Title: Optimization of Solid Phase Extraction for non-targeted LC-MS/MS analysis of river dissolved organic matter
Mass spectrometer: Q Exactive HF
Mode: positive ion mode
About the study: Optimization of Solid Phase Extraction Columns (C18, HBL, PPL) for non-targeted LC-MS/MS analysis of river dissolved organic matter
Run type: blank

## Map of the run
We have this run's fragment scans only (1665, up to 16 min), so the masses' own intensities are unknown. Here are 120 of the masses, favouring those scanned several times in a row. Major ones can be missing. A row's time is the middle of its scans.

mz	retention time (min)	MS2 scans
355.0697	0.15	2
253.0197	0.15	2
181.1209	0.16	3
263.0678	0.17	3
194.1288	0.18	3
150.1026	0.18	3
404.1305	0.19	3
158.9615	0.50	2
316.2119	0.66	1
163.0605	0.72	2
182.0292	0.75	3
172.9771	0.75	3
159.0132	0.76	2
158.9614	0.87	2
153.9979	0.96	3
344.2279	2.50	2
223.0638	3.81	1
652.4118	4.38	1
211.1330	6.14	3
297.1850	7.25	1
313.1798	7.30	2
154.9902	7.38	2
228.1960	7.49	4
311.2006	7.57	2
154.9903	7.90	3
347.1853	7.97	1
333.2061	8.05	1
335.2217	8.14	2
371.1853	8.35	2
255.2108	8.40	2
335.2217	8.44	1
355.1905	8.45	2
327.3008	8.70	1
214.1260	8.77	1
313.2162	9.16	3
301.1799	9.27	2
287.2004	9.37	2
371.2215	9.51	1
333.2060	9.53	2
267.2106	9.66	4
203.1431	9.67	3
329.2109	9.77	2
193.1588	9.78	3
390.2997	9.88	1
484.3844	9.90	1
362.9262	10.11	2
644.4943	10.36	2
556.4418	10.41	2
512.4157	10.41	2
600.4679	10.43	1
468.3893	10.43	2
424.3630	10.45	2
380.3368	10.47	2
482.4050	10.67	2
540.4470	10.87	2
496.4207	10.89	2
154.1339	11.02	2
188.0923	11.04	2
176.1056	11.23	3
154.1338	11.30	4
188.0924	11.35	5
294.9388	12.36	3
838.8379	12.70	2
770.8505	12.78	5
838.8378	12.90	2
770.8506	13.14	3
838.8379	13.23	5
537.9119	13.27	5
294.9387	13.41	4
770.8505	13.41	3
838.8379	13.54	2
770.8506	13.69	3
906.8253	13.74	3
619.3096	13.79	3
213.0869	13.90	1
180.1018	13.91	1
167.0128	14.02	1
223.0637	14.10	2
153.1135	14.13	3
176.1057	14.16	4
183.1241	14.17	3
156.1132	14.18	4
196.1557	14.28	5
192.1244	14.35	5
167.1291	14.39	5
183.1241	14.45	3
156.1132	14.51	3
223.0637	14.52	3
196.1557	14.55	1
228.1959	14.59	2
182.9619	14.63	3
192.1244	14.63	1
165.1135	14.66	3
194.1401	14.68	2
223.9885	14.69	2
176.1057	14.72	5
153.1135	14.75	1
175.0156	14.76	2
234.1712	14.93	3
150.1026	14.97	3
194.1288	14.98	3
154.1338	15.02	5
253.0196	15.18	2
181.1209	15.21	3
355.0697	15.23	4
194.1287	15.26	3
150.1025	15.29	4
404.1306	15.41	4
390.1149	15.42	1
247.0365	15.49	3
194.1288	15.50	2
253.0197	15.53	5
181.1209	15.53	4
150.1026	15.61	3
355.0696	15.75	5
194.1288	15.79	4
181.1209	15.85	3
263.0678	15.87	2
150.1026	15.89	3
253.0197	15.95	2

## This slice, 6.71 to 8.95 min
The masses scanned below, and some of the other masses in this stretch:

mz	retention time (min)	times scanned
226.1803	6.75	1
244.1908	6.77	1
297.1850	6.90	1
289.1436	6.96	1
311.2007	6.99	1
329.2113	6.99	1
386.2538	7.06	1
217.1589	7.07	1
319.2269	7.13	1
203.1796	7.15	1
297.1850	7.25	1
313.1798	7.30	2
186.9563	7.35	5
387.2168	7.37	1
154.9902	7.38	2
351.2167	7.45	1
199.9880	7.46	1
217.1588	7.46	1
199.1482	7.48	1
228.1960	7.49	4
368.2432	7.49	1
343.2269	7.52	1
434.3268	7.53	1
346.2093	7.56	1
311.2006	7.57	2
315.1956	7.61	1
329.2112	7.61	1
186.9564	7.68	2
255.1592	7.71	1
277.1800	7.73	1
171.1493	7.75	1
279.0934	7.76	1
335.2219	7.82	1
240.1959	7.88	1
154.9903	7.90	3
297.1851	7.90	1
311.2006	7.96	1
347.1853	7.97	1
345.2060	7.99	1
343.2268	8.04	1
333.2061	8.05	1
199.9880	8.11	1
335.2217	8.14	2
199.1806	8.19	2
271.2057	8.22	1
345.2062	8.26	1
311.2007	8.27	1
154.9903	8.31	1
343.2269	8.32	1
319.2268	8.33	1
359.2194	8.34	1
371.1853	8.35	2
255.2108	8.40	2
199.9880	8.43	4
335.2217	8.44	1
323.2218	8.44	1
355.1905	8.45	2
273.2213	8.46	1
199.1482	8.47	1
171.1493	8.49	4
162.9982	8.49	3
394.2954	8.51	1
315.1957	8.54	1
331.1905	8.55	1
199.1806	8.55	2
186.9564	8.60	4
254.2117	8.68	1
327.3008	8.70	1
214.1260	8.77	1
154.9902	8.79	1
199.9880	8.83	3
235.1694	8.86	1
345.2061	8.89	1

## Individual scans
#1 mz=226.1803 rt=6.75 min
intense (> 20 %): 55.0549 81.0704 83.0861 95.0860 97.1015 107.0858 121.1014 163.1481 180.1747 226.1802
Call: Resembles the [M+H-H2O]+ spectrum of FA 13:1;O2 (m/z 227.1642); the precursor differs by +HN -O. Ion formula C13H24NO2+. Most simply O replaced by NH (such as acid to amide), position undetermined. The link is tentative.
Fragment ions: 55.0549 C4H7+ loss of C9H17NO2; 81.0704 C6H9+ loss of C7H15NO2; 83.0861 C6H11+ loss of C7H13NO2; 95.0860 C7H11+ loss of C6H13NO2; 97.1015 C7H13+ loss of C6H11NO2; 107.0858 C8H11+ loss of C5H13NO2; 121.1014 C9H13+ loss of C4H11NO2; 163.1481 C12H19+ loss of CH5NO2; 180.1747 C12H22N+ loss of CH2O2; 226.1802 C13H24NO2+ precursor

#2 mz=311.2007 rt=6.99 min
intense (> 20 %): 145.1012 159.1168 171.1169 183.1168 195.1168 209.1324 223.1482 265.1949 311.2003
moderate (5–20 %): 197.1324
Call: Composition C21H27O2+; not identified further. Estimated probability 0.99.
Fragment ions: 145.1012 C11H13+ loss of C10H14O2; 159.1168 C12H15+ loss of C9H12O2; 171.1169 C13H15+ loss of C8H12O2; 183.1168 C14H15+ loss of C7H12O2; 195.1168 C15H15+ loss of C6H12O2; 197.1324 C15H17+ loss of C6H10O2; 209.1324 C16H17+ loss of C5H10O2; 223.1482 C17H19+ loss of C4H8O2; 265.1949 C20H25+ loss of CH2O2; 311.2003 C21H27O2+ precursor

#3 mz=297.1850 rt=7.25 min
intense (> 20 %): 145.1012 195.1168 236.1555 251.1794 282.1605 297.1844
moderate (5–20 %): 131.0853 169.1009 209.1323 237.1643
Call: Composition C20H25O2+; not identified further. Estimated probability 1.00.
Fragment ions: 131.0853 C10H11+ loss of C10H14O2; 145.1012 C11H13+ loss of C9H12O2; 169.1009 C13H13+ loss of C7H12O2; 195.1168 C15H15+ loss of C5H10O2; 209.1323 C16H17+ loss of C4H8O2; 236.1555 C18H20+•; 237.1643 C18H21+ loss of C2H4O2; 251.1794 C19H23+ loss of CH2O2; 297.1844 C20H25O2+ precursor

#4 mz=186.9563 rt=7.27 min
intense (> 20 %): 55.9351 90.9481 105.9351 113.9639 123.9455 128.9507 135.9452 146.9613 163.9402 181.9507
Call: Likely inorganic or metal-containing ion. Estimated probability 0.80.

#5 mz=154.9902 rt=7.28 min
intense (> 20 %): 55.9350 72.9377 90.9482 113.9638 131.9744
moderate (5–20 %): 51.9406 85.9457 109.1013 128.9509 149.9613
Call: Likely inorganic or metal-containing ion. Estimated probability 0.80.

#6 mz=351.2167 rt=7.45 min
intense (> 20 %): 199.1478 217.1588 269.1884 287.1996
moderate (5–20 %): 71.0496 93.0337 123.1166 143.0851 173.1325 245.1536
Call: C20H31O5+; most likely C20H30O5 as [M+H]+. No structure assigned. Estimated probability 0.84.
Fragment ions: 71.0496 C4H7O+; 93.0337 C6H5O+; 123.1166 C9H15+; 143.0851 C11H11+; 173.1325 C13H17+ loss of C7H14O5; 199.1478 C15H19+ loss of C5H12O5; 217.1588 C15H21O+ loss of C5H10O4; 245.1536 C16H21O2+ loss of C4H10O3

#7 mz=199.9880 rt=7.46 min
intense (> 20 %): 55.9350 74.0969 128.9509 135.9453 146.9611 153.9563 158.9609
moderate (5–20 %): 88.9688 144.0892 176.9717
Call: Likely inorganic or metal-containing ion. Estimated probability 0.80.

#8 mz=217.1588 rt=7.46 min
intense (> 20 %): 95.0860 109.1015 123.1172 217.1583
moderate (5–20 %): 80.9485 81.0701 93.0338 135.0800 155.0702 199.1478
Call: Composition C15H21O+; not identified further. Estimated probability 1.00.
Fragment ions: 81.0701 C6H9+ loss of C9H12O; 93.0338 C6H5O+ loss of C9H16; 95.0860 C7H11+ loss of C8H10O; 109.1015 C8H13+ loss of C7H8O; 123.1172 C9H15+ loss of C6H6O; 135.0800 C9H11O+ loss of C6H10; 199.1478 C15H19+ loss of H2O; 217.1583 C15H21O+ precursor

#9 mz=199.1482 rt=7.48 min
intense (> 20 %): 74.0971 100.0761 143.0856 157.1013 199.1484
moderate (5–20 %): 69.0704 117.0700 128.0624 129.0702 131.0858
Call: Tentative composition C15H19+. Estimated probability 0.70.
Fragment ions: 69.0704 C5H9+ loss of C10H10; 117.0700 C9H9+ loss of C6H10; 129.0702 C10H9+ loss of C5H10; 131.0858 C10H11+ loss of C5H8; 143.0856 C11H11+ loss of C4H8; 157.1013 C12H13+ loss of C3H6; 199.1484 C15H19+ precursor

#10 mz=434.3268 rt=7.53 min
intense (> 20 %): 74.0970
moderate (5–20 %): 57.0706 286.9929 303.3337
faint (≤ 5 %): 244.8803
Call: Tentative composition C26H44NO4+. Estimated probability 0.71.
Fragment ions: 57.0706 C4H9+; 74.0970 C4H12N+

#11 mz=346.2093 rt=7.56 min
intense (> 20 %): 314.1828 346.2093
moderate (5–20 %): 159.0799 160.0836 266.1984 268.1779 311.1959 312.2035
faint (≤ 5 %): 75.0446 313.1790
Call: Tentative composition C21H29O4+. The selected precursor is its M+1 isotope peak.

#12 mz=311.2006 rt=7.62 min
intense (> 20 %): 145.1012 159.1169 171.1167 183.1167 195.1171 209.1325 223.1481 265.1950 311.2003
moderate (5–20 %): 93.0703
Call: Composition C21H27O2+; not identified further. Estimated probability 0.99.
Fragment ions: 93.0703 C7H9+; 145.1012 C11H13+ loss of C10H14O2; 159.1169 C12H15+ loss of C9H12O2; 171.1167 C13H15+ loss of C8H12O2; 183.1167 C14H15+ loss of C7H12O2; 195.1171 C15H15+ loss of C6H12O2; 209.1325 C16H17+ loss of C5H10O2; 223.1481 C17H19+ loss of C4H8O2; 265.1950 C20H25+ loss of CH2O2; 311.2003 C21H27O2+ precursor

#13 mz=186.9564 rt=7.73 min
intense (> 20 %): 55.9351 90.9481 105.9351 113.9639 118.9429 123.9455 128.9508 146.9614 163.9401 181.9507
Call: Likely inorganic or metal-containing ion. Estimated probability 0.80.

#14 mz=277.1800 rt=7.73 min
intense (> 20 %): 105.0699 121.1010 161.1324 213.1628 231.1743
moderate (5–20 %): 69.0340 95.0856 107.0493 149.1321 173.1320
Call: Composition C17H25O3+; not identified further. Estimated probability 0.99.
Fragment ions: 69.0340 C4H5O+; 95.0856 C7H11+ loss of C10H14O3; 105.0699 C8H9+ loss of C9H16O3; 107.0493 C7H7O+ loss of C10H18O2; 121.1010 C9H13+ loss of C8H12O3; 149.1321 C11H17+ loss of C6H8O3; 161.1324 C12H17+ loss of C5H8O3; 173.1320 C13H17+ loss of C4H8O3; 231.1743 C16H23O+ loss of CH2O2
Candidates for C17H24O3 [M+H]+, with the chance of each: 0.19 13-Keto-8(14)-Podocarpen-18-oic acid, CC1(C(=O)O)CCCC2(C)C3CCC(=O)C=C3CCC12; 0.07 C=C1CCCC2(C)CC3OC(=O)C4(CC4C)C3CC12O; 0.04 C=C(C)C(=O)C1CC2CC1CC2C1CC(CC)C(=O)O1; 0.70 something else

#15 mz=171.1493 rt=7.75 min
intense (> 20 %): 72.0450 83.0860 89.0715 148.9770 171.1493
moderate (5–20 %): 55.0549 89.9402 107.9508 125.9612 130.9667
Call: C9H19N2O+; most likely C9H18N2O as [M+H]+. No structure assigned. Estimated probability 0.88.
Fragment ions: 55.0549 C4H7+ loss of C5H12N2O; 72.0450 C3H6NO+ loss of C6H13N; 83.0860 C6H11+ loss of C3H8N2O; 89.0715 C3H9N2O+ loss of C6H10; 171.1493 C9H19N2O+ precursor
Candidates for C9H18N2O [M+H]+, with the chance of each: 0.49 3-Cyclohexyl-1,1-dimethylurea, CN(C)C(=O)NC1CCCCC1; 0.51 something else

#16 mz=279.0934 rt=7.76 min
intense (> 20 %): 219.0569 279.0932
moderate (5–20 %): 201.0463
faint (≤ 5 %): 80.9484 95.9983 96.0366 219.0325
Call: Tentative composition C18H16OP+.

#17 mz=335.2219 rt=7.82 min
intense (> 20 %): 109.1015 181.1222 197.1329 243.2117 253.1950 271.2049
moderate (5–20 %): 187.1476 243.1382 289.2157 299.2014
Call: C20H31O4+; most likely C20H30O4 as [M+H]+. No structure assigned. Estimated probability 0.82.
Fragment ions: 109.1015 C8H13+; 181.1222 C11H17O2+ loss of C9H14O2; 187.1476 C14H19+ loss of C6H12O4; 243.2117 C18H27+ loss of C2H4O4; 253.1950 C19H25+; 299.2014 C20H27O2+ loss of 2 H2O
Candidates for C20H30O4 [M+H]+, with the chance of each: 0.07 C=CC1(C)CC(O)C2(CCC3C(C)(C(=O)O)CCCC3(C)C2=O)C1; 0.03 CC(C)C1(O)C=C2C(=O)CC3C(C)(C(=O)O)CCCC3(C)C2CC1; 0.90 something else

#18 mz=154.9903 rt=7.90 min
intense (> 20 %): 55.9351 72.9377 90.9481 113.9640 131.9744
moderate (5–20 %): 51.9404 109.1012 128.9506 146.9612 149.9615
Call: Likely inorganic or metal-containing ion. Estimated probability 0.80.

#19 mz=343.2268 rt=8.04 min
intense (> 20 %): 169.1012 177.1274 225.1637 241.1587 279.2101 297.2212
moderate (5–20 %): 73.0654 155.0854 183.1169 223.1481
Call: Composition C22H31O3+; not identified further. Estimated probability 1.00.
Fragment ions: 73.0654 C4H9O+; 155.0854 C12H11+ loss of C10H20O3; 169.1012 C13H13+ loss of C9H18O3; 177.1274 C12H17O+ loss of C10H14O2; 183.1169 C14H15+ loss of C8H16O3; 223.1481 C17H19+ loss of C5H12O3; 225.1637 C17H21+ loss of C5H10O3; 241.1587 C17H21O+ loss of C5H10O2; 297.2212 C21H29O+ loss of CH2O2

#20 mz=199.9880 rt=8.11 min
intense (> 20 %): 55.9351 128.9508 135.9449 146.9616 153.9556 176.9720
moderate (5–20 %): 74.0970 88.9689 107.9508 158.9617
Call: Likely inorganic or metal-containing ion. Estimated probability 0.80.

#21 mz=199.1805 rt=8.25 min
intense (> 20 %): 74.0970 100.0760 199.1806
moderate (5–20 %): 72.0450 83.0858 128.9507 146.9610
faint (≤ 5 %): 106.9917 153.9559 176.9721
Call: C11H23N2O+; most likely C11H22N2O as [M+H]+. No structure assigned. Estimated probability 0.97.
Fragment ions: 72.0450 C3H6NO+ loss of C8H17N; 74.0970 C4H12N+ loss of C7H11NO; 83.0858 C6H11+ loss of C5H12N2O; 100.0760 C5H10NO+ loss of C6H13N; 199.1806 C11H23N2O+ precursor
Candidates for C11H22N2O [M+H]+, with the chance of each: 0.43 3-cyclohexyl-1,1-diethylurea, CCN(CC)C(=O)NC1CCCCC1; 0.57 something else

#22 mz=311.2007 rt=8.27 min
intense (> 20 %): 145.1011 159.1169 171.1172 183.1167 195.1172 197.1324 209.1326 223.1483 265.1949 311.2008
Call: Composition C21H27O2+; not identified further. Estimated probability 0.99.
Fragment ions: 145.1011 C11H13+ loss of C10H14O2; 159.1169 C12H15+ loss of C9H12O2; 171.1172 C13H15+ loss of C8H12O2; 183.1167 C14H15+ loss of C7H12O2; 195.1172 C15H15+ loss of C6H12O2; 197.1324 C15H17+ loss of C6H10O2; 209.1326 C16H17+ loss of C5H10O2; 223.1483 C17H19+ loss of C4H8O2; 265.1949 C20H25+ loss of CH2O2; 311.2008 C21H27O2+ precursor

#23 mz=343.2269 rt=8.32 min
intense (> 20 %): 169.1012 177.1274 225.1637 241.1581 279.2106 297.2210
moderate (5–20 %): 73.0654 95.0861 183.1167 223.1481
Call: Composition C22H31O3+; not identified further. Estimated probability 1.00.
Fragment ions: 73.0654 C4H9O+; 95.0861 C7H11+; 169.1012 C13H13+ loss of C9H18O3; 177.1274 C12H17O+ loss of C10H14O2; 183.1167 C14H15+ loss of C8H16O3; 223.1481 C17H19+ loss of C5H12O3; 225.1637 C17H21+ loss of C5H10O3; 279.2106 C21H27+ loss of CH2O2 + H2O; 297.2210 C21H29O+ loss of CH2O2

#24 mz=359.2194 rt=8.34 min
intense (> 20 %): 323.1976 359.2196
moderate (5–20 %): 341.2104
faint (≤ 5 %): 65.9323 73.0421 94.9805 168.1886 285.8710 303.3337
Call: Composition C20H32NaO4+; not identified further.

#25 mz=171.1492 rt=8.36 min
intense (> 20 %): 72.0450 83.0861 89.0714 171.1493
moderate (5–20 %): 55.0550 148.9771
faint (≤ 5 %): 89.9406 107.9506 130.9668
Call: C9H19N2O+; most likely C9H18N2O as [M+H]+. No structure assigned. Estimated probability 0.90.
Fragment ions: 55.0550 C4H7+ loss of C5H12N2O; 72.0450 C3H6NO+ loss of C6H13N; 83.0861 C6H11+ loss of C3H8N2O; 89.0714 C3H9N2O+ loss of C6H10; 171.1493 C9H19N2O+ precursor
Candidates for C9H18N2O [M+H]+, with the chance of each: 0.24 3-Cyclohexyl-1,1-dimethylurea, CN(C)C(=O)NC1CCCCC1; 0.76 something else

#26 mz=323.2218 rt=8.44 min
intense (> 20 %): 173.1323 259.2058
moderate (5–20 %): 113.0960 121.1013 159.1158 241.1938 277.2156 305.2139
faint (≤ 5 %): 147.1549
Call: C19H31O4+; most likely C19H30O4 as [M+H]+. No structure assigned. Estimated probability 0.74.
Fragment ions: 113.0960 C7H13O+; 121.1013 C9H13+; 173.1323 C13H17+ loss of C6H14O4; 259.2058 C18H27O+ loss of CH2O2 + H2O

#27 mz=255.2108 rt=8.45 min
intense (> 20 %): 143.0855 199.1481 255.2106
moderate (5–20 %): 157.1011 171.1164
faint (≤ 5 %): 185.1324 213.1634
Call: Composition C19H27+; not identified further. Estimated probability 1.00.
Fragment ions: 143.0855 C11H11+ loss of C8H16; 157.1011 C12H13+ loss of C7H14; 171.1164 C13H15+ loss of C6H12; 199.1481 C15H19+ loss of C4H8; 213.1634 C16H21+ loss of C3H6; 255.2106 C19H27+ precursor

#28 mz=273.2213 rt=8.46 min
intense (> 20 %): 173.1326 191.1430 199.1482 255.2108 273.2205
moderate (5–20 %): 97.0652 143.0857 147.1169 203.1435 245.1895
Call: Composition C19H29O+; not identified further. Estimated probability 1.00.
Fragment ions: 97.0652 C6H9O+ loss of C13H20; 143.0857 C11H11+ loss of C8H18O; 147.1169 C11H15+ loss of C8H14O; 173.1326 C13H17+ loss of C6H12O; 191.1430 C13H19O+ loss of C6H10; 199.1482 C15H19+ loss of C4H10O; 203.1435 C14H19O+ loss of C5H10; 245.1895 C17H25O+ loss of C2H4; 255.2108 C19H27+ loss of H2O; 273.2205 C19H29O+ precursor

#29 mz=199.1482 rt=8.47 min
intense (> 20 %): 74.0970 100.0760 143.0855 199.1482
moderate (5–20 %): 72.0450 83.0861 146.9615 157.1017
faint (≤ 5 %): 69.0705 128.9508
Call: Tentative composition C15H19+.

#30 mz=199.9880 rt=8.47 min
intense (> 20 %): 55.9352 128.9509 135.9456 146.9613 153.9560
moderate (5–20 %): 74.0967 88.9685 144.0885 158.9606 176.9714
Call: Likely inorganic or metal-containing ion. Estimated probability 0.80.

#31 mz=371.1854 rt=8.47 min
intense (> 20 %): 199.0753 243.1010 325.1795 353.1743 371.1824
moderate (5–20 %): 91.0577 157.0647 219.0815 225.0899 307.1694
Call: C22H27O5+; most likely C22H26O5 as [M+H]+. No structure assigned. Estimated probability 0.80.
Fragment ions: 157.0647 C11H9O+; 199.0753 C13H11O2+ loss of C9H16O3; 307.1694 C21H23O2+ loss of CH2O2 + H2O; 325.1795 C21H25O3+ loss of CH2O2; 353.1743 C22H25O4+ loss of H2O; 371.1824 C22H27O5+ precursor

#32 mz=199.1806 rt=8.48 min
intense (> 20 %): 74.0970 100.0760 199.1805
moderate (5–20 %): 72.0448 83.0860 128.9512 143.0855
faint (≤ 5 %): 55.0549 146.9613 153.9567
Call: C11H23N2O+; most likely C11H22N2O as [M+H]+. No structure assigned. Estimated probability 0.93.
Fragment ions: 72.0448 C3H6NO+ loss of C8H17N; 74.0970 C4H12N+ loss of C7H11NO; 83.0860 C6H11+ loss of C5H12N2O; 100.0760 C5H10NO+ loss of C6H13N; 199.1805 C11H23N2O+ precursor
Candidates for C11H22N2O [M+H]+, with the chance of each: 0.20 3-cyclohexyl-1,1-diethylurea, CCN(CC)C(=O)NC1CCCCC1; 0.80 something else

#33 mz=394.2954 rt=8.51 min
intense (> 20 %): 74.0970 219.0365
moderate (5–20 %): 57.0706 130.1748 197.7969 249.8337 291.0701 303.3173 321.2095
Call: Tentative composition C23H40NO4+. Estimated probability 0.88.
Fragment ions: 57.0706 C4H9+; 74.0970 C4H12N+

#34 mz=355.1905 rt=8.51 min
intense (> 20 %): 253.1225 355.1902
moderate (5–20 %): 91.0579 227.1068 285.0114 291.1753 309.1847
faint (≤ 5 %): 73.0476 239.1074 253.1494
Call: Composition C22H27O4+; not identified further. Estimated probability 0.96.
Fragment ions: 227.1068 C15H15O2+ loss of C7H12O2; 239.1074 C16H15O2+ loss of C6H12O2; 253.1225 C17H17O2+ loss of C5H10O2; 291.1753 C21H23O+ loss of CH2O2 + H2O; 309.1847 C21H25O2+ loss of CH2O2; 355.1902 C22H27O4+ precursor
Candidates for C22H26O4 [M+H]+, with the chance of each: 0.22 Seratrodast, CC1=C(C)C(=O)C(C(CCCCCC(=O)O)c2ccccc2)=C(C)C1=O; 0.08 CC1=C(C)C(=O)C(c2cccc(CCCCCCC(=O)O)c2)=C(C)C1=O; 0.70 something else

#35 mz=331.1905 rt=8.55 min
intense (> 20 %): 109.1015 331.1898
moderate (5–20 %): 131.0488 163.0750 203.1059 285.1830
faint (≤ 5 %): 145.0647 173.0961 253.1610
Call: Composition C20H27O4+; not identified further. Estimated probability 0.99.
Fragment ions: 109.1015 C8H13+; 131.0488 C9H7O+; 145.0647 C10H9O+ loss of C10H18O3; 163.0750 C10H11O2+ loss of C10H16O2; 173.0961 C12H13O+ loss of C8H14O3; 331.1898 C20H27O4+ precursor

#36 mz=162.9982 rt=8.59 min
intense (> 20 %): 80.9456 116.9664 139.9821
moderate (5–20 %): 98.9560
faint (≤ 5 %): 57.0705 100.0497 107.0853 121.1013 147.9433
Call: Likely inorganic or metal-containing ion. Estimated probability 0.80.

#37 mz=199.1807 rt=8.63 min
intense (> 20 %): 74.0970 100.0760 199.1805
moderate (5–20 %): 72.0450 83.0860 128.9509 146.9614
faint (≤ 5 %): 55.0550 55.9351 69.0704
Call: C11H23N2O+; most likely C11H22N2O as [M+H]+. No structure assigned. Estimated probability 0.95.
Fragment ions: 72.0450 C3H6NO+ loss of C8H17N; 74.0970 C4H12N+ loss of C7H11NO; 83.0860 C6H11+ loss of C5H12N2O; 100.0760 C5H10NO+ loss of C6H13N; 199.1805 C11H23N2O+ precursor
Candidates for C11H22N2O [M+H]+, with the chance of each: 0.20 3-cyclohexyl-1,1-diethylurea, CCN(CC)C(=O)NC1CCCCC1; 0.80 something else

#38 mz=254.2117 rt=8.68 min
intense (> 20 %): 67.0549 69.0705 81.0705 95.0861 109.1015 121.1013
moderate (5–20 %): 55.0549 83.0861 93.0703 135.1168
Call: Composition C15H28NO2+; not identified further. Estimated probability 1.00.
Fragment ions: 55.0549 C4H7+ loss of C11H21NO2; 67.0549 C5H7+ loss of C10H21NO2; 69.0705 C5H9+ loss of C10H19NO2; 81.0705 C6H9+ loss of C9H19NO2; 83.0861 C6H11+ loss of C9H17NO2; 93.0703 C7H9+ loss of C8H19NO2; 95.0861 C7H11+ loss of C8H17NO2; 109.1015 C8H13+ loss of C7H15NO2; 121.1013 C9H13+ loss of C6H15NO2; 135.1168 C10H15+ loss of C5H13NO2

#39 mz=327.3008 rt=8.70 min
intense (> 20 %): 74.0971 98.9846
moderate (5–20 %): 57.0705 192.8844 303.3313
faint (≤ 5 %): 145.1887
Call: Composition C19H39N2O2+; not identified further. Estimated probability 0.99.
Fragment ions: 57.0705 C4H9+; 74.0971 C4H12N+

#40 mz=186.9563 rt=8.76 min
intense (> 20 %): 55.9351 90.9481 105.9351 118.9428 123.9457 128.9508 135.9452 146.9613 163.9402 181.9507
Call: Likely inorganic or metal-containing ion. Estimated probability 0.80.

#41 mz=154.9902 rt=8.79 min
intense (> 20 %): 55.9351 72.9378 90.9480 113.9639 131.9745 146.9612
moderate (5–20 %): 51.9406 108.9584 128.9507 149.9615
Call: Likely inorganic or metal-containing ion. Estimated probability 0.80.

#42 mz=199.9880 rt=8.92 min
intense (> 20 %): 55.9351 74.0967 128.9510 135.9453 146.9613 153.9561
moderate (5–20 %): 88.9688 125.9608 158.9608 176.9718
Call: Likely inorganic or metal-containing ion. Estimated probability 0.80.

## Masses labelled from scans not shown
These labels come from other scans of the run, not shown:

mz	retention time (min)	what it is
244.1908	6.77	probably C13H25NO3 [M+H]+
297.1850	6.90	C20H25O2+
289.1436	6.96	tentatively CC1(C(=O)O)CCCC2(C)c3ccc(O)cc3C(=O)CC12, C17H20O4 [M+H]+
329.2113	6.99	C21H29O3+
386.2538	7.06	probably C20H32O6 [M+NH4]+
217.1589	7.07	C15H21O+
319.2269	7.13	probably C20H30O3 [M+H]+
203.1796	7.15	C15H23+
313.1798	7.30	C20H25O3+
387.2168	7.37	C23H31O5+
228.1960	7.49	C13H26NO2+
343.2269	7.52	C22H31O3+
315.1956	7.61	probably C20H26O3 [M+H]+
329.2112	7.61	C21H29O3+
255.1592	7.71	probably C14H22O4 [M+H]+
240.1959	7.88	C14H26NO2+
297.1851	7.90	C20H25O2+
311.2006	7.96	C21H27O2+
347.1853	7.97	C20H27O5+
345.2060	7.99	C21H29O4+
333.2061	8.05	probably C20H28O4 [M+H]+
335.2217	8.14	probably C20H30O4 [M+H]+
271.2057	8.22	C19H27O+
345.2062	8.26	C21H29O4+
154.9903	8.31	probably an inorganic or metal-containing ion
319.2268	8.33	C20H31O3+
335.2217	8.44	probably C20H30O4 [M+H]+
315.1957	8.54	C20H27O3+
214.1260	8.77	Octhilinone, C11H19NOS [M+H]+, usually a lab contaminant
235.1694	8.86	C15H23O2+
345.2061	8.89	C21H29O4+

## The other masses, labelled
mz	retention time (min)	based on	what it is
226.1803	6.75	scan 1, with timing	probably [M+H-H2O]+ of the molecule that gives 244.1908 (C13H25NO3)
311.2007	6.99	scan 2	C21H27O2+
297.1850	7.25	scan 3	C20H25O2+
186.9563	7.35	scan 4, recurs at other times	probably an inorganic or metal-containing ion (perhaps background, or a peak's tail)
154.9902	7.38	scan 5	probably an inorganic or metal-containing ion
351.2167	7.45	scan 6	probably C20H30O5 [M+H]+
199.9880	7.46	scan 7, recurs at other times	probably an inorganic or metal-containing ion (perhaps background, or a peak's tail)
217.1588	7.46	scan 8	C15H21O+
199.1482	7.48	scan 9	tentatively C15H19+
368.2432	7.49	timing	probably [M+NH4]+ of the molecule that gives 351.2167 (C20H30O5)
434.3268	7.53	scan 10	tentatively C26H44NO4+
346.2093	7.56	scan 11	perhaps an isotope peak of C21H29O4+
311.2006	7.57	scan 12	C21H27O2+
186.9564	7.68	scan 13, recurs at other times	probably an inorganic or metal-containing ion (perhaps background, or a peak's tail)
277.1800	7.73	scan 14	C17H25O3+
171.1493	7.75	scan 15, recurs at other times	probably C9H18N2O [M+H]+ (perhaps background, or a peak's tail)
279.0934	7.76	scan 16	tentatively C18H16OP+
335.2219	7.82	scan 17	probably C20H30O4 [M+H]+
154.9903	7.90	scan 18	probably an inorganic or metal-containing ion
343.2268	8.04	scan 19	C22H31O3+
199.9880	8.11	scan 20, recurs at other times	probably an inorganic or metal-containing ion (perhaps background, or a peak's tail)
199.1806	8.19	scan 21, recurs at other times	probably C11H22N2O [M+H]+ (perhaps background, or a peak's tail)
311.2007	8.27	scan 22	C21H27O2+
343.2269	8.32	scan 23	C22H31O3+
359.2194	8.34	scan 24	probably C20H32NaO4+
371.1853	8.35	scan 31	probably C22H26O5 [M+H]+
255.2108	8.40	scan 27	C19H27+
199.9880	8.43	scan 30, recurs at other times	probably an inorganic or metal-containing ion (perhaps background, or a peak's tail)
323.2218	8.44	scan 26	probably C19H30O4 [M+H]+
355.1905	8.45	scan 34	C22H27O4+
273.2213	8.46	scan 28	C19H29O+
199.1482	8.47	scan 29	tentatively C15H19+
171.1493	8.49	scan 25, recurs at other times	probably C9H18N2O [M+H]+ (perhaps background, or a peak's tail)
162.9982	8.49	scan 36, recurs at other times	probably an inorganic or metal-containing ion (perhaps background, or a peak's tail)
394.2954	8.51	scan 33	tentatively C23H40NO4+
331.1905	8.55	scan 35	C20H27O4+
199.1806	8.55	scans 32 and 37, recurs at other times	probably C11H22N2O [M+H]+ (perhaps background, or a peak's tail)
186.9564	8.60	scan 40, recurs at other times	probably an inorganic or metal-containing ion (perhaps background, or a peak's tail)
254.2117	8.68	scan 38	C15H28NO2+
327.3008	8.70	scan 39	C19H39N2O2+
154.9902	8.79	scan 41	probably an inorganic or metal-containing ion
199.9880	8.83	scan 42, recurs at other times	probably an inorganic or metal-containing ion (perhaps background, or a peak's tail)

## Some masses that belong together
- At 6.77 min, 2 masses probably come from one molecule, C13H25NO3: 244.1908 [M+H]+ and 226.1803 [M+H-H2O]+.
- At 7.45 min, 2 masses probably come from one molecule, C20H30O5: 351.2167 [M+H]+ and 368.2432 [M+NH4]+.